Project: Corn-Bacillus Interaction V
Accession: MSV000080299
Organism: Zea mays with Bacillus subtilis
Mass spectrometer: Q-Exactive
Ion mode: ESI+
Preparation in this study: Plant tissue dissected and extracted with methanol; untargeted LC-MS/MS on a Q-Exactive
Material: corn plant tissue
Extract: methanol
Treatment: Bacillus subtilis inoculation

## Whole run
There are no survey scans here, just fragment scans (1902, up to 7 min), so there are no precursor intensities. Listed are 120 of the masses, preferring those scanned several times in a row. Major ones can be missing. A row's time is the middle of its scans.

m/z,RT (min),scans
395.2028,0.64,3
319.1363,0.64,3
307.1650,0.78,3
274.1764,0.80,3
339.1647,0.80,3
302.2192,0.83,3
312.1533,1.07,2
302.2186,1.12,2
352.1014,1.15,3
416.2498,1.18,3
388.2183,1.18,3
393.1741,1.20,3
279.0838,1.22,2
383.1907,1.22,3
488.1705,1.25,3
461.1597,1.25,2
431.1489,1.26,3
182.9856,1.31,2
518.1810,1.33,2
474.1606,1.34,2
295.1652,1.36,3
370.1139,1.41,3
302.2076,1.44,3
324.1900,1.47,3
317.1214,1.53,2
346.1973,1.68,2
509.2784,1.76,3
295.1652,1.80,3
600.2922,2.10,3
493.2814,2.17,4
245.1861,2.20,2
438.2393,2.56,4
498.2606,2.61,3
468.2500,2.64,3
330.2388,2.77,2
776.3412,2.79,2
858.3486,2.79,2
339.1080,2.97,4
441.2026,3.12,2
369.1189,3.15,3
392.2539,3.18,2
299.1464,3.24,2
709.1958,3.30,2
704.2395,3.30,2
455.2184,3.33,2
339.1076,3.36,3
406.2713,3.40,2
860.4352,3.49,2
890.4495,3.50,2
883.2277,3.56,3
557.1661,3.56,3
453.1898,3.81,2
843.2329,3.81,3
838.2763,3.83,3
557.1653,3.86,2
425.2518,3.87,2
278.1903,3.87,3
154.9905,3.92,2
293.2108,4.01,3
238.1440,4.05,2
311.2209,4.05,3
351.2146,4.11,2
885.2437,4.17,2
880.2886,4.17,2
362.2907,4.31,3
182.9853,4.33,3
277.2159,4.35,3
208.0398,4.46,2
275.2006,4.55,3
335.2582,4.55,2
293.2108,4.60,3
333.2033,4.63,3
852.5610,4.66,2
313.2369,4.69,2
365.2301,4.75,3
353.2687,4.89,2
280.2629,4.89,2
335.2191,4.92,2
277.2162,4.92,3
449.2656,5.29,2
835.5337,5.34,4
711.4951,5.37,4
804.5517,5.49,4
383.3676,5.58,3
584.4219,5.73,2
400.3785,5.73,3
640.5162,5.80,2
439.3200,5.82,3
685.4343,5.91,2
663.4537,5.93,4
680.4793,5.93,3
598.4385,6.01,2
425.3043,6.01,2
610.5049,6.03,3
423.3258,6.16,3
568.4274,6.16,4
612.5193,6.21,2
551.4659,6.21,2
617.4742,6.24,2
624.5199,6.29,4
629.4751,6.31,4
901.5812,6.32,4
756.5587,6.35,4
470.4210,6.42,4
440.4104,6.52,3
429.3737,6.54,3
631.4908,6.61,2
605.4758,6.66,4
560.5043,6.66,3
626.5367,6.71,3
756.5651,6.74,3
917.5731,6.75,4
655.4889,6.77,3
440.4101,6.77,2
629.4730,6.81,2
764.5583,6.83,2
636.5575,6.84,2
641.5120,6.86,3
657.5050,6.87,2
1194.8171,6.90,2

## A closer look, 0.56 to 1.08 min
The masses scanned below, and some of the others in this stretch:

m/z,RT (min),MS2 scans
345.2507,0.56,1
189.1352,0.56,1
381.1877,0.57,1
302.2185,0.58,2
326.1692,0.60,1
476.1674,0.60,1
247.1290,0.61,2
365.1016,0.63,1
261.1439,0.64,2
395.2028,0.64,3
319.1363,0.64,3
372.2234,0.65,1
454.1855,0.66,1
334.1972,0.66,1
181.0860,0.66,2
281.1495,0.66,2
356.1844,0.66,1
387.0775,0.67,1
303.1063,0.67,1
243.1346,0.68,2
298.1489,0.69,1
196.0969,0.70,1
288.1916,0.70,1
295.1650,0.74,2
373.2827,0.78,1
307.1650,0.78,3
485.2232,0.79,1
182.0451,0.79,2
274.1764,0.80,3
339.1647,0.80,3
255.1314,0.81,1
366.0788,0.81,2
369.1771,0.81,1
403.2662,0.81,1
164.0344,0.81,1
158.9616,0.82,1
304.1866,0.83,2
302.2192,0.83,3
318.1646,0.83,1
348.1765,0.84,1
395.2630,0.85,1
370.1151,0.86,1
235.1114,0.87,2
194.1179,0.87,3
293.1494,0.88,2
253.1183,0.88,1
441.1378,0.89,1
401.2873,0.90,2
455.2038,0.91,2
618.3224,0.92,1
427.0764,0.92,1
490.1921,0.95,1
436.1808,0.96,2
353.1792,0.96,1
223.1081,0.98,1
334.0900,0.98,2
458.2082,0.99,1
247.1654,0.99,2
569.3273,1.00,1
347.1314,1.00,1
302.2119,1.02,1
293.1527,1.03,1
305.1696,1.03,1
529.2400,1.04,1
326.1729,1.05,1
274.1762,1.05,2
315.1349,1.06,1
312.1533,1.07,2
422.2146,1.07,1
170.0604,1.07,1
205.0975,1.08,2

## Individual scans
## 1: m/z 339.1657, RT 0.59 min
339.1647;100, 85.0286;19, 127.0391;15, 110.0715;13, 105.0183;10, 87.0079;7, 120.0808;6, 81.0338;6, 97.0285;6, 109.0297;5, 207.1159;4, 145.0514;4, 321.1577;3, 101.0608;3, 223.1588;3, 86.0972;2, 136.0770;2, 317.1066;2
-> Candidate ion formulas, none certain: C15H23N4O5+, score 0.66. The first would be C15H22N4O5 as [M+H]+. Under C15H23N4O5+: assigned ions: 321.1577 C15H21N4O4+, 145.0514 C7H5N4+, 127.0391 C6H7O3+, 120.0808 C8H10N+, 110.0715 C5H8N3+, 105.0183 C3H5O4+, 101.0608 C5H9O2+, 97.0285 C5H5O2+, 87.0079 C3H3O3+, 86.0972 C5H12N+, 85.0286 C4H5O2+, 81.0338 C5H5O+. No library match.

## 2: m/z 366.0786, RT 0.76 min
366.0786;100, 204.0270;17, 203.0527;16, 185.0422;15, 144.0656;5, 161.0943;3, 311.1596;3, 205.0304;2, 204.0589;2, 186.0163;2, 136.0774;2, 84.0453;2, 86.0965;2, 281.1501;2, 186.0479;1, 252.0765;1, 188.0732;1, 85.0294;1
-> C14H17NNaO9+; most likely C14H17NO9 as [M+Na]+. No structure assigned. A better scan would help confirm this.
Peaks:
- 366.0786: precursor
- 204.0270: C8H7NNaO4+
- 203.0527: C6H12NaO6+
- 186.0163: C8H5NNaO3+
- 185.0422: C6H10NaO5+
- 161.0943: C9H14NaO+
- 144.0656: C6H10NO3+
- 86.0965: C5H12N+
- 85.0294: C4H5O2+
- 84.0453: C4H6NO+

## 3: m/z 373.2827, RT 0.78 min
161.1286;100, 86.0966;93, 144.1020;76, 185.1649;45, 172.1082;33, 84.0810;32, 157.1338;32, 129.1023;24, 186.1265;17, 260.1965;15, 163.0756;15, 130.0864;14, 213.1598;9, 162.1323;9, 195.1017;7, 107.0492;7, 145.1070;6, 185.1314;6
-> Tentatively leucylisoleucyllysine, CCC(C)C(NC(=O)C(N)CC(C)C)C(=O)NC(CCCCN)C(=O)O or a related isomer (C18H36N4O4, [M+H]+).
Peaks:
- 260.1965: C12H26N3O3+
- 213.1598: C11H21N2O2+
- 195.1017: C11H15O3+
- 185.1649: C10H21N2O+
- 172.1082: C7H14N3O2+
- 163.0756: C10H11O2+
- 161.1286: C7H17N2O2+
- 157.1338: C8H17N2O+
- 144.1020: C7H14NO2+
- 130.0864: C6H12NO2+
- 129.1023: C6H13N2O+
- 107.0492: C7H7O+
- 86.0966: C5H12N+
- 84.0810: C5H10N+

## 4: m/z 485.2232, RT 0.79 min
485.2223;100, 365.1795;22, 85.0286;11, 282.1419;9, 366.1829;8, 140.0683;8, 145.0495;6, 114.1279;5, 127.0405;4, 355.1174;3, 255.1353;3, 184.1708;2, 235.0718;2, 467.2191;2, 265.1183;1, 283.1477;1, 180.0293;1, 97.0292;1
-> Low-mass fragments fit 114.1279 C7H16N+, 85.0286 C4H5O2+. No formula scored well. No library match.

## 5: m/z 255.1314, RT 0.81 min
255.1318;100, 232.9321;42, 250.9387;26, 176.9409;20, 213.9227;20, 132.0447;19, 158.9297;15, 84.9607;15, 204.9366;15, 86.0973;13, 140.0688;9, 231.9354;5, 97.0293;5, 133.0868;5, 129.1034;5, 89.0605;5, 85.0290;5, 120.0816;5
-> Tentative composition C10H20N2NaO4+. This ion alone may not settle the call. Some main peaks are unassigned, so the spectrum may be mixed.

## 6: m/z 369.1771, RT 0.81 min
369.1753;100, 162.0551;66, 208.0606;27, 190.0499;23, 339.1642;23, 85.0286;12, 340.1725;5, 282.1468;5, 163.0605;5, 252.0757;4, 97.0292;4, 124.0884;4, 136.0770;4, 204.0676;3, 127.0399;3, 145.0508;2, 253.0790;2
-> Low-mass fragments fit 97.0292 C5H5O2+, 85.0286 C4H5O2+. No formula scored well. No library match.

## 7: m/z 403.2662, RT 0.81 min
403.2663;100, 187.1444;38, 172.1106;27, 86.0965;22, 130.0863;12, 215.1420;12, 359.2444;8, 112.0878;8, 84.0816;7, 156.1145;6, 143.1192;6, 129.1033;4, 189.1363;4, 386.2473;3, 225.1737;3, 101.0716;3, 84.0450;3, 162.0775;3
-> C17H35N6O5+; most likely C17H34N6O5 as [M+H]+. No structure assigned.
Peaks:
- 403.2663: precursor
- 187.1444: C9H19N2O2+
- 162.0775: C7H8N5+
- 130.0863: C6H12NO2+
- 129.1033: C6H13N2O+
- 112.0878: C5H10N3+
- 101.0716: C4H9N2O+
- 86.0965: C5H12N+
- 84.0816: C5H10N+
- 84.0450: C4H6NO+

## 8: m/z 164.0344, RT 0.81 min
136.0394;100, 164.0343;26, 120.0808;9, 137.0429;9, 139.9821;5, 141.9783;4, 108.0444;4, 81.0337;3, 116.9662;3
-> Ion formula C8H6NO3+; adduct and structure open.
Possible structures for C8H5NO3 [M+H]+ (probability):
- 6-hydroxy-1,3-benzoxazole-2-carbaldehyde, O=Cc1nc2ccc(O)cc2o1, p=24%
- 5-hydroxy-1,3-benzoxazole-2-carbaldehyde, O=Cc1nc2cc(O)ccc2o1, p=12%
- something else, p=64%
Peaks:
- 164.0343: precursor
- 136.0394: C7H6NO2+ (CO lost)

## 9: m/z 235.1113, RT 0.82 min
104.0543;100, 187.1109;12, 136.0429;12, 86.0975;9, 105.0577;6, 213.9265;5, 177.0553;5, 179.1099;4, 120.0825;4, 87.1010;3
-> Ion formula C9H19N2O3S+; adduct and structure open. A better scan would help confirm this.

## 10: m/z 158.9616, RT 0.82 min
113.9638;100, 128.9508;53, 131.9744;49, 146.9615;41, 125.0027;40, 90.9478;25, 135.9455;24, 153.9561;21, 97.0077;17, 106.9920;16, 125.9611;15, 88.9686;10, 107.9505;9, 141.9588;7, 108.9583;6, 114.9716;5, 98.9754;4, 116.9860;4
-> Reads as salt cluster ion.

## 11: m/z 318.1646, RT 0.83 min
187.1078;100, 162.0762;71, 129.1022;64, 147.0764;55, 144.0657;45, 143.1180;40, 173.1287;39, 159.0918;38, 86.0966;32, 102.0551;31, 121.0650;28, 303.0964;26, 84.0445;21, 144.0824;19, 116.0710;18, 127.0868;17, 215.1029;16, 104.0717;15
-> Low-mass fragments fit 159.0918 C10H11N2+, 147.0764 C5H11N2O3+, 144.0657 C6H10NO3+, 121.0650 C8H9O+, 116.0710 C5H10NO2+, 102.0551 C4H8NO2+, 86.0966 C5H12N+, 84.0445 C4H6NO+. No formula scored well. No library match.

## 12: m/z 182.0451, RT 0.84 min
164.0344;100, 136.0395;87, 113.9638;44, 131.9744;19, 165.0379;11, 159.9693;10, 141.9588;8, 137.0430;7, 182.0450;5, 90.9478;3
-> Likely DIBOA, O=C1C(O)Oc2ccccc2N1O or a close isomer (C8H7NO4, [M+H]+).
Possible structures for C8H7NO4 [M+H]+ (probability):
- DIBOA, O=C1C(O)Oc2ccccc2N1O, p=47%
- O=C1Nc2ccc(O)cc2OC1O, p=4%
- something else, p=49%
Peaks:
- 182.0450: precursor
- 164.0344: C8H6NO3+ (H2O lost)
- 136.0395: C7H6NO2+ (CH2O2 lost)

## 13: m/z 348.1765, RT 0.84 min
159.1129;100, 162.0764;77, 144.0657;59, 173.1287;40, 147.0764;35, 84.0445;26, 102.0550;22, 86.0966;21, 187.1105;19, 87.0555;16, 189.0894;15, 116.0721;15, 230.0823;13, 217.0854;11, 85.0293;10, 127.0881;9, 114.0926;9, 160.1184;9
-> C14H26N3O7+; most likely C14H25N3O7 as [M+H]+. No structure assigned.
Peaks:
- 230.0823: C13H12NO3+
- 217.0854: C13H13O3+
- 189.0894: C10H11N3O+•
- 187.1105: C11H13N3+•
- 173.1287: C8H17N2O2+
- 162.0764: C6H12NO4+
- 159.1129: C7H15N2O2+
- 147.0764: C5H11N2O3+
- 144.0657: C6H10NO3+
- 102.0550: C4H8NO2+
- 87.0555: C3H7N2O+
- 86.0966: C5H12N+
- 85.0293: C4H5O2+
- 84.0445: C4H6NO+

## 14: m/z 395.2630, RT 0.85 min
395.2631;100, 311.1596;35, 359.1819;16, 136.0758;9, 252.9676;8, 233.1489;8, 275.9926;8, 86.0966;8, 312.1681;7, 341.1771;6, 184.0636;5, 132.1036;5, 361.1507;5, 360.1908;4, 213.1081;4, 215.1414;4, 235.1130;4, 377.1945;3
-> Elutes with scan 3, and together they fit one molecule, C18H36N4O4, as [M+H]+ there and [M+Na]+ here. The ion is then C18H36N4NaO4+.

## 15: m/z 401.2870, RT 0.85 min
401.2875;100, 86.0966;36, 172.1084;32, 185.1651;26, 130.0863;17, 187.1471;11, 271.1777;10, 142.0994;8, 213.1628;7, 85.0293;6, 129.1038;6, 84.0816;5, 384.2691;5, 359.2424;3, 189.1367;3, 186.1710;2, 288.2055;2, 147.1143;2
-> C18H37N6O4+; most likely C18H36N6O4 as [M+H]+. No structure assigned.
Peaks:
- 401.2875: precursor
- 359.2424: C15H31N6O4+ (C3H6 lost)
- 271.1777: C12H23N4O3+
- 187.1471: C14H19+
- 185.1651: C10H21N2O+
- 172.1084: C7H14N3O2+
- 130.0863: C6H12NO2+
- 86.0966: C5H12N+
- 85.0293: C4H5O2+
- 84.0816: C5H10N+

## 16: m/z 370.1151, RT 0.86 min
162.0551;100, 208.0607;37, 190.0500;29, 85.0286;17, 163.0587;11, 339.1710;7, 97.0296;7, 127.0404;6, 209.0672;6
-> C16H20NO9+; most likely C16H19NO9 as [M+H]+. No structure assigned.
Possible structures for C16H19NO9 [M+H]+ (probability):
- 7-hydroxy-2-oxindole-3-acetic acid beta-glucoside, O=C(O)CC1C(=O)Nc2c(OC3OC(CO)C(O)C(O)C3O)cccc21, p=15%
- something else, p=85%
Peaks:
- 208.0607: C10H10NO4+
- 190.0500: C10H8NO3+
- 162.0551: C9H8NO2+
- 85.0286: C4H5O2+

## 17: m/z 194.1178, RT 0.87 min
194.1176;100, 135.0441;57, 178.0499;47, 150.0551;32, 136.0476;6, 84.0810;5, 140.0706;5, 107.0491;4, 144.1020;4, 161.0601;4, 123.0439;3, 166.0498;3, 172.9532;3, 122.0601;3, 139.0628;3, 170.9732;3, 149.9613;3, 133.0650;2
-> Ion formula C11H16NO2+; adduct and structure open.
Peaks:
- 194.1176: precursor
- 150.0551: C8H8NO2+ (C3H8 lost)
- 144.1020: C7H14NO2+ (C4H2 lost)
- 140.0706: C7H10NO2+ (C4H6 lost)
- 135.0441: C8H7O2+ (C3H9N lost)
- 133.0650: C9H9O+ (C2H7NO lost)
- 123.0439: C7H7O2+ (C4H9N lost)
- 122.0601: C7H8NO+ (C4H8O lost)
- 107.0491: C7H7O+ (C4H9NO lost)
- 84.0810: C5H10N+

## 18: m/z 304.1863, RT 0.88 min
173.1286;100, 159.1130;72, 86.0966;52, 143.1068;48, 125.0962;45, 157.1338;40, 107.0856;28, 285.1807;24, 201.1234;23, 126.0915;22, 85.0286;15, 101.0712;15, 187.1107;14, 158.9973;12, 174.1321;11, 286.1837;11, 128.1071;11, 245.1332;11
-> C13H26N3O5+; most likely C13H25N3O5 as [M+H]+. No structure assigned. A better scan would help confirm this.
Peaks:
- 201.1234: C9H17N2O3+
- 187.1107: C11H13N3+•
- 173.1286: C8H17N2O2+
- 159.1130: C7H15N2O2+
- 157.1338: C8H17N2O+
- 143.1068: C8H15O2+
- 128.1071: C7H14NO+
- 126.0915: C7H12NO+
- 125.0962: C8H13O+
- 107.0856: C8H11+
- 101.0712: C4H9N2O+
- 86.0966: C5H12N+
- 85.0286: C4H5O2+

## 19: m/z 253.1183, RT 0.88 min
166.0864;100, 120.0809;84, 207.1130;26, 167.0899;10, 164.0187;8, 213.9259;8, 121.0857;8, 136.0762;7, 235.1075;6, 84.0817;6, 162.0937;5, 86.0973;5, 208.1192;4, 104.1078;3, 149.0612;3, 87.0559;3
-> Level 3: C12H16N2O4 | [M+H]+ | Ser-phe or isomer | OC(=O)C(Cc1ccccc1)NC(=O)C(N)CO.
Peaks:
- 235.1075: C12H15N2O3+ (H2O lost)
- 207.1130: C11H15N2O2+ (CH2O2 lost)
- 166.0864: C9H12NO2+ (C3H5NO2 lost)
- 136.0762: C8H10NO+
- 120.0809: C8H10N+
- 87.0559: C3H7N2O+
- 86.0973: C5H12N+
- 84.0817: C5H10N+

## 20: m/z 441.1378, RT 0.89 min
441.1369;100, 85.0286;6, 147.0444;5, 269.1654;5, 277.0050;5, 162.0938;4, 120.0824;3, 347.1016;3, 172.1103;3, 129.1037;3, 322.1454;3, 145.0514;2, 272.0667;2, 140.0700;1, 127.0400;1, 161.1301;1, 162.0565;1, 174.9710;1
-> Low-mass fragments fit 85.0286 C4H5O2+. No formula scored well. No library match.

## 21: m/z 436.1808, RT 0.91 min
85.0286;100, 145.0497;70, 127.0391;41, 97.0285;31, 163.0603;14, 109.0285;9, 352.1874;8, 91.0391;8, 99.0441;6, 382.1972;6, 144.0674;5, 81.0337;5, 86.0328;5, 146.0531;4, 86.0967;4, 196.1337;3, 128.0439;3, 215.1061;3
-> C18H30NO11+; most likely C18H26O11 as [M+NH4]+. No structure assigned.
Possible structures for C18H26O11 [M+NH4]+ (probability):
- OCC1OC(OC2C(Oc3ccccc3)OC(CO)C(O)C2O)C(O)C(O)C1O, p=22%
- OCC1OC(OC2C(CO)OC(Oc3ccccc3)C(O)C2O)C(O)C(O)C1O, p=17%
- something else, p=61%
Peaks:
- 163.0603: C6H11O5+
- 145.0497: C6H9O4+
- 127.0391: C6H7O3+
- 109.0285: C6H5O2+
- 99.0441: C5H7O2+
- 97.0285: C5H5O2+
- 91.0391: C3H7O3+
- 85.0286: C4H5O2+
- 81.0337: C5H5O+

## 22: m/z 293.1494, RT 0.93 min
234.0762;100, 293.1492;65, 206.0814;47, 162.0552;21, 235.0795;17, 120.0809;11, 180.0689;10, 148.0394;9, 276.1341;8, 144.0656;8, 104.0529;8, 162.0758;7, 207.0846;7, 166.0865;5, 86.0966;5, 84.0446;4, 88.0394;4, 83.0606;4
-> Tentative composition C15H21N2O4+.
Peaks:
- 293.1492: precursor
- 234.0762: C12H12NO4+ (C3H9N lost)
- 206.0814: C11H12NO3+ (C4H9NO lost)
- 180.0689: C12H8N2+•
- 166.0865: C9H12NO2+
- 162.0758: C6H12NO4+
- 162.0552: C9H8NO2+
- 148.0394: C8H6NO2+
- 144.0656: C6H10NO3+
- 120.0809: C8H10N+
- 88.0394: C3H6NO2+
- 86.0966: C5H12N+
- 84.0446: C4H6NO+

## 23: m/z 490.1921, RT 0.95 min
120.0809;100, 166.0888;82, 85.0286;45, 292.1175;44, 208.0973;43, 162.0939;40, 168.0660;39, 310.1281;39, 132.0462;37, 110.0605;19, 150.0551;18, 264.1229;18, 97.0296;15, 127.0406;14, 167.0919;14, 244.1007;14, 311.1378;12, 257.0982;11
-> C21H32NO12+; most likely C21H31NO12 as [M+H]+. No structure assigned.
Possible structures for C21H31NO12 [M+H]+ (probability):
- O=C(O)C(Cc1ccccc1)NC1OC(CO)C(OC2OC(CO)C(O)C(O)C2O)C(O)C1O, p=8%
- NC(Cc1ccccc1)C(=O)OC1C(OC2(CO)OC(CO)C(O)C2O)OC(CO)C(O)C1O (in silico), p=5%
- something else, p=87%
Peaks:
- 311.1378: C15H21NO6+•
- 310.1281: C15H20NO6+
- 292.1175: C15H18NO5+
- 264.1229: C14H18NO4+
- 208.0973: C11H14NO3+
- 168.0660: C8H10NO3+
- 150.0551: C8H8NO2+
- 120.0809: C8H10N+
- 110.0605: C6H8NO+
- 85.0286: C4H5O2+

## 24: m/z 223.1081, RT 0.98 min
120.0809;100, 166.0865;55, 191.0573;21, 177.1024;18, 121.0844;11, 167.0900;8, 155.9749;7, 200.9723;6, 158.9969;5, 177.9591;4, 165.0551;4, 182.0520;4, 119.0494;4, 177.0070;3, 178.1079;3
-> C11H15N2O3+; most likely C11H14N2O3 as [M+H]+. No structure assigned.
Possible structures for C11H14N2O3 [M+H]+ (probability):
- Glycyl-phenylalanine, NCC(=O)NC(Cc1ccccc1)C(=O)O, p=11%
- something else, p=89%
Peaks:
- 191.0573: C10H9NO3+•
- 177.1024: C10H13N2O+ (CH2O2 lost)
- 166.0865: C9H12NO2+ (C2H3NO lost)
- 165.0551: C9H9O3+ (C2H6N2 lost)
- 120.0809: C8H10N+
- 119.0494: C8H7O+

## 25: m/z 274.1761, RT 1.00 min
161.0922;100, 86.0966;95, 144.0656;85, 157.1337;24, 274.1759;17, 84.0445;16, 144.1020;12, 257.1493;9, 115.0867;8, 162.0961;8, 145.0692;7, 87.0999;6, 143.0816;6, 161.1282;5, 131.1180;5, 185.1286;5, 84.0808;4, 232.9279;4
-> C12H24N3O4+; most likely C12H23N3O4 as [M+H]+. No structure assigned.
Possible structures for C12H23N3O4 [M+H]+ (probability):
- COC(=O)C(CCC(N)=O)NC(=O)C(N)CC(C)C (in silico), p=13%
- CCC(C)C(N)C(=O)NC(CCC(N)=O)C(=O)OC (in silico), p=5%
- something else, p=82%
Peaks:
- 274.1759: precursor
- 257.1493: C12H21N2O4+ (NH3 lost)
- 185.1286: C9H17N2O2+ (C3H7NO2 lost)
- 161.1282: C7H17N2O2+
- 161.0922: C6H13N2O3+
- 157.1337: C8H17N2O+
- 144.1020: C7H14NO2+
- 144.0656: C6H10NO3+
- 143.0816: C6H11N2O2+
- 131.1180: C6H15N2O+
- 115.0867: C5H11N2O+
- 86.0966: C5H12N+
- 84.0808: C5H10N+
- 84.0445: C4H6NO+

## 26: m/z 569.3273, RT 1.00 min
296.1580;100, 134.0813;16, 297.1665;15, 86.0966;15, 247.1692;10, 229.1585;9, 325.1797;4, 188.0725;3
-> Comes out with scan 25, and the two masses fit one molecule, C12H23N3O4, as [M+H]+ there and [2M+Na]+ here. The ion is then C24H46N6NaO8+.
Peaks:
- 247.1692: C16H23O2+
- 229.1585: C16H21O+
- 134.0813: C5H12NO3+
- 86.0966: C5H12N+

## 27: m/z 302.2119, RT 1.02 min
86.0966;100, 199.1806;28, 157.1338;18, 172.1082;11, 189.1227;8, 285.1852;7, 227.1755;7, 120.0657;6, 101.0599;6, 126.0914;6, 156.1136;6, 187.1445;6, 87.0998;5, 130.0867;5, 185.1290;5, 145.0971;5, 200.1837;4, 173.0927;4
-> Low-mass fragments fit 130.0867 C6H12NO2+, 86.0966 C5H12N+. Candidate ion formulas, none certain: C19H28NO2+, score 0.42. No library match.

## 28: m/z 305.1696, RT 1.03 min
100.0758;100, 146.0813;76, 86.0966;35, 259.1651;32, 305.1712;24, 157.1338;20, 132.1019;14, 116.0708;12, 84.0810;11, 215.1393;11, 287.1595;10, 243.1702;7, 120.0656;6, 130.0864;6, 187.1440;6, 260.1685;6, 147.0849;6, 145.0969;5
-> C13H25N2O6+; most likely C13H24N2O6 as [M+H]+. No structure assigned.
Peaks:
- 305.1712: precursor
- 287.1595: C13H23N2O5+ (H2O lost)
- 259.1651: C12H23N2O4+ (CH2O2 lost)
- 243.1702: C12H23N2O3+ (CH2O3 lost)
- 215.1393: C10H19N2O3+ (C3H6O3 lost)
- 187.1440: C9H19N2O2+
- 157.1338: C8H17N2O+
- 146.0813: C6H12NO3+
- 145.0969: C6H13N2O2+
- 132.1019: C6H14NO2+
- 130.0864: C6H12NO2+
- 120.0656: C4H10NO3+
- 116.0708: C5H10NO2+
- 100.0758: C5H10NO+
- 86.0966: C5H12N+
- 84.0810: C5H10N+

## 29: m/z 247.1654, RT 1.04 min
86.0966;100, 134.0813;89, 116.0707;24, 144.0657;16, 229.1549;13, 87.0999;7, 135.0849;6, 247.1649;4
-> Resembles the [M+H]+ spectrum of Isoleucylglutamate (CCC(C)C(N)C(=O)NC(CCC(=O)O)C(=O)O, m/z 261.1445); the precursor differs by +H2 -O. That gives C11H22N2O4 ([M+H]+). The scaffold is a hypothesis.
Peaks:
- 247.1649: precursor
- 134.0813: C5H12NO3+
- 116.0707: C5H10NO2+
- 86.0966: C5H12N+

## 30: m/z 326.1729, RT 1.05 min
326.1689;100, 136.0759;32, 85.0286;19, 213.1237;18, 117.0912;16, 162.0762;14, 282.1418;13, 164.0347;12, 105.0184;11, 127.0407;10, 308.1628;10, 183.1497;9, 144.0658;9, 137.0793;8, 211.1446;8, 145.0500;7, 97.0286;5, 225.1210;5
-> Losses from the precursor: H2O to 308.1628. Low-mass fragments fit 144.0658 C6H10NO3+, 105.0184 C3H5O4+, 85.0286 C4H5O2+. No formula scored well. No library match.

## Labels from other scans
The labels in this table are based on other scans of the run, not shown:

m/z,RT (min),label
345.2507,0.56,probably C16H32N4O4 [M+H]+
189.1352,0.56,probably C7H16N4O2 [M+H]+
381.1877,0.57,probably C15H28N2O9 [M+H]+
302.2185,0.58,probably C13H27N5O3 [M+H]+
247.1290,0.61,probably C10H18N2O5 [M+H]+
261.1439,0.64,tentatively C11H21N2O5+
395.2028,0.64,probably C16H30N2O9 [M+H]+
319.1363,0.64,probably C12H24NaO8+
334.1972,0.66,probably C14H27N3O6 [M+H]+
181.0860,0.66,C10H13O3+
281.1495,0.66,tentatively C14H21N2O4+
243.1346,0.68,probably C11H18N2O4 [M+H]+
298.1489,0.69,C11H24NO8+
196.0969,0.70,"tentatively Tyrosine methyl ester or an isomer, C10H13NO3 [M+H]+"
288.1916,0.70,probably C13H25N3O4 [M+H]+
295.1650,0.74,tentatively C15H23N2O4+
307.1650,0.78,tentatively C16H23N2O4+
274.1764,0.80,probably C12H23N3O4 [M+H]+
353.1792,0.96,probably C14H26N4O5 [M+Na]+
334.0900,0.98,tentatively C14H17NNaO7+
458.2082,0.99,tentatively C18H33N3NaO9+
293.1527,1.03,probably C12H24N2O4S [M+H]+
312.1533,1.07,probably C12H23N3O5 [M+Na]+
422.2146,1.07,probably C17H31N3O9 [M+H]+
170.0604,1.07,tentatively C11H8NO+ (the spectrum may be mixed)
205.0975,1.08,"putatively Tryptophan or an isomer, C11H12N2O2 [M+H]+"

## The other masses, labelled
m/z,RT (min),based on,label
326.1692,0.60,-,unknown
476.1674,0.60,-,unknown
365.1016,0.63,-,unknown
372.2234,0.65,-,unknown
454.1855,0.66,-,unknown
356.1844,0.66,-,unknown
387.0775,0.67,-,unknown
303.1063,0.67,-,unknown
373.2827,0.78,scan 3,"tentatively leucylisoleucyllysine or an isomer, C18H36N4O4 [M+H]+"
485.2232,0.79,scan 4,unknown
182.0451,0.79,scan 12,"likely DIBOA or an isomer, C8H7NO4 [M+H]+"
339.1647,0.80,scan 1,unknown
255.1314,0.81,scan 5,tentatively C10H20N2NaO4+ (the spectrum may be mixed)
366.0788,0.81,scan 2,probably C14H17NO9 [M+Na]+
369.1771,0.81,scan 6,unknown
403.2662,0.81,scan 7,probably C17H34N6O5 [M+H]+
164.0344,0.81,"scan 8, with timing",probably [M+H-H2O]+ of the molecule that gives 182.0451 (likely DIBOA or an isomer)
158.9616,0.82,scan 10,probably a salt cluster ion
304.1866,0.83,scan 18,probably C13H25N3O5 [M+H]+
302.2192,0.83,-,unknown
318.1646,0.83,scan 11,unknown
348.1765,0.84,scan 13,probably C14H25N3O7 [M+H]+
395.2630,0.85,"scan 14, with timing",probably [M+Na]+ of the molecule that gives 373.2827 (tentatively leucylisoleucyllysine or an isomer)
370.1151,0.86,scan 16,probably C16H19NO9 [M+H]+
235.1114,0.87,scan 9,probably C9H19N2O3S+
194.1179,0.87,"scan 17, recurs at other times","C11H16NO2+ (perhaps background, or a peak's tail)"
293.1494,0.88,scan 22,tentatively C15H21N2O4+
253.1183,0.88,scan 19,"tentatively Ser-phe or an isomer, C12H16N2O4 [M+H]+"
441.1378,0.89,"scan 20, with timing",probably [M+Na]+ of the molecule that gives 436.1808 (C18H26O11)
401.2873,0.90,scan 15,probably C18H36N6O4 [M+H]+
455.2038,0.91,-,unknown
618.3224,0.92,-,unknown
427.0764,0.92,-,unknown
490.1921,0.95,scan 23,probably C21H31NO12 [M+H]+
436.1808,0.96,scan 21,probably C18H26O11 [M+NH4]+
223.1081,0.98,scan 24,probably C11H14N2O3 [M+H]+
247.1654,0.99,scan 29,probably C11H22N2O4 [M+H]+
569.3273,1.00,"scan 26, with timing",probably [2M+Na]+ of the molecule that gives 274.1762 (C12H23N3O4)
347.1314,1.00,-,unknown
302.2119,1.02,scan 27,unknown
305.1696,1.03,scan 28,probably C13H24N2O6 [M+H]+
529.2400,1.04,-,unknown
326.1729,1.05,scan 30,unknown
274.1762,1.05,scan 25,probably C12H23N3O4 [M+H]+
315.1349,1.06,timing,probably [M+Na]+ of the molecule that gives 293.1527 (C12H24N2O4S)

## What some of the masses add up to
- At 0.78 min, 2 masses probably come from one molecule, tentatively leucylisoleucyllysine or an isomer (C18H36N4O4): 373.2827 [M+H]+ and 395.2630 [M+Na]+.
- At 0.79 min, 2 masses probably come from one molecule, likely DIBOA or an isomer (C8H7NO4): 182.0451 [M+H]+ and 164.0344 [M+H-H2O]+.
- At 0.96 min, 2 masses probably come from one molecule, C18H26O11: 436.1808 [M+NH4]+ and 441.1378 [M+Na]+.
- At 1.03 min, 2 masses probably come from one molecule, C12H24N2O4S: 293.1527 [M+H]+ and 315.1349 [M+Na]+.
- At 1.05 min, 2 masses probably come from one molecule, C12H23N3O4: 274.1762 [M+H]+ and 569.3273 [2M+Na]+.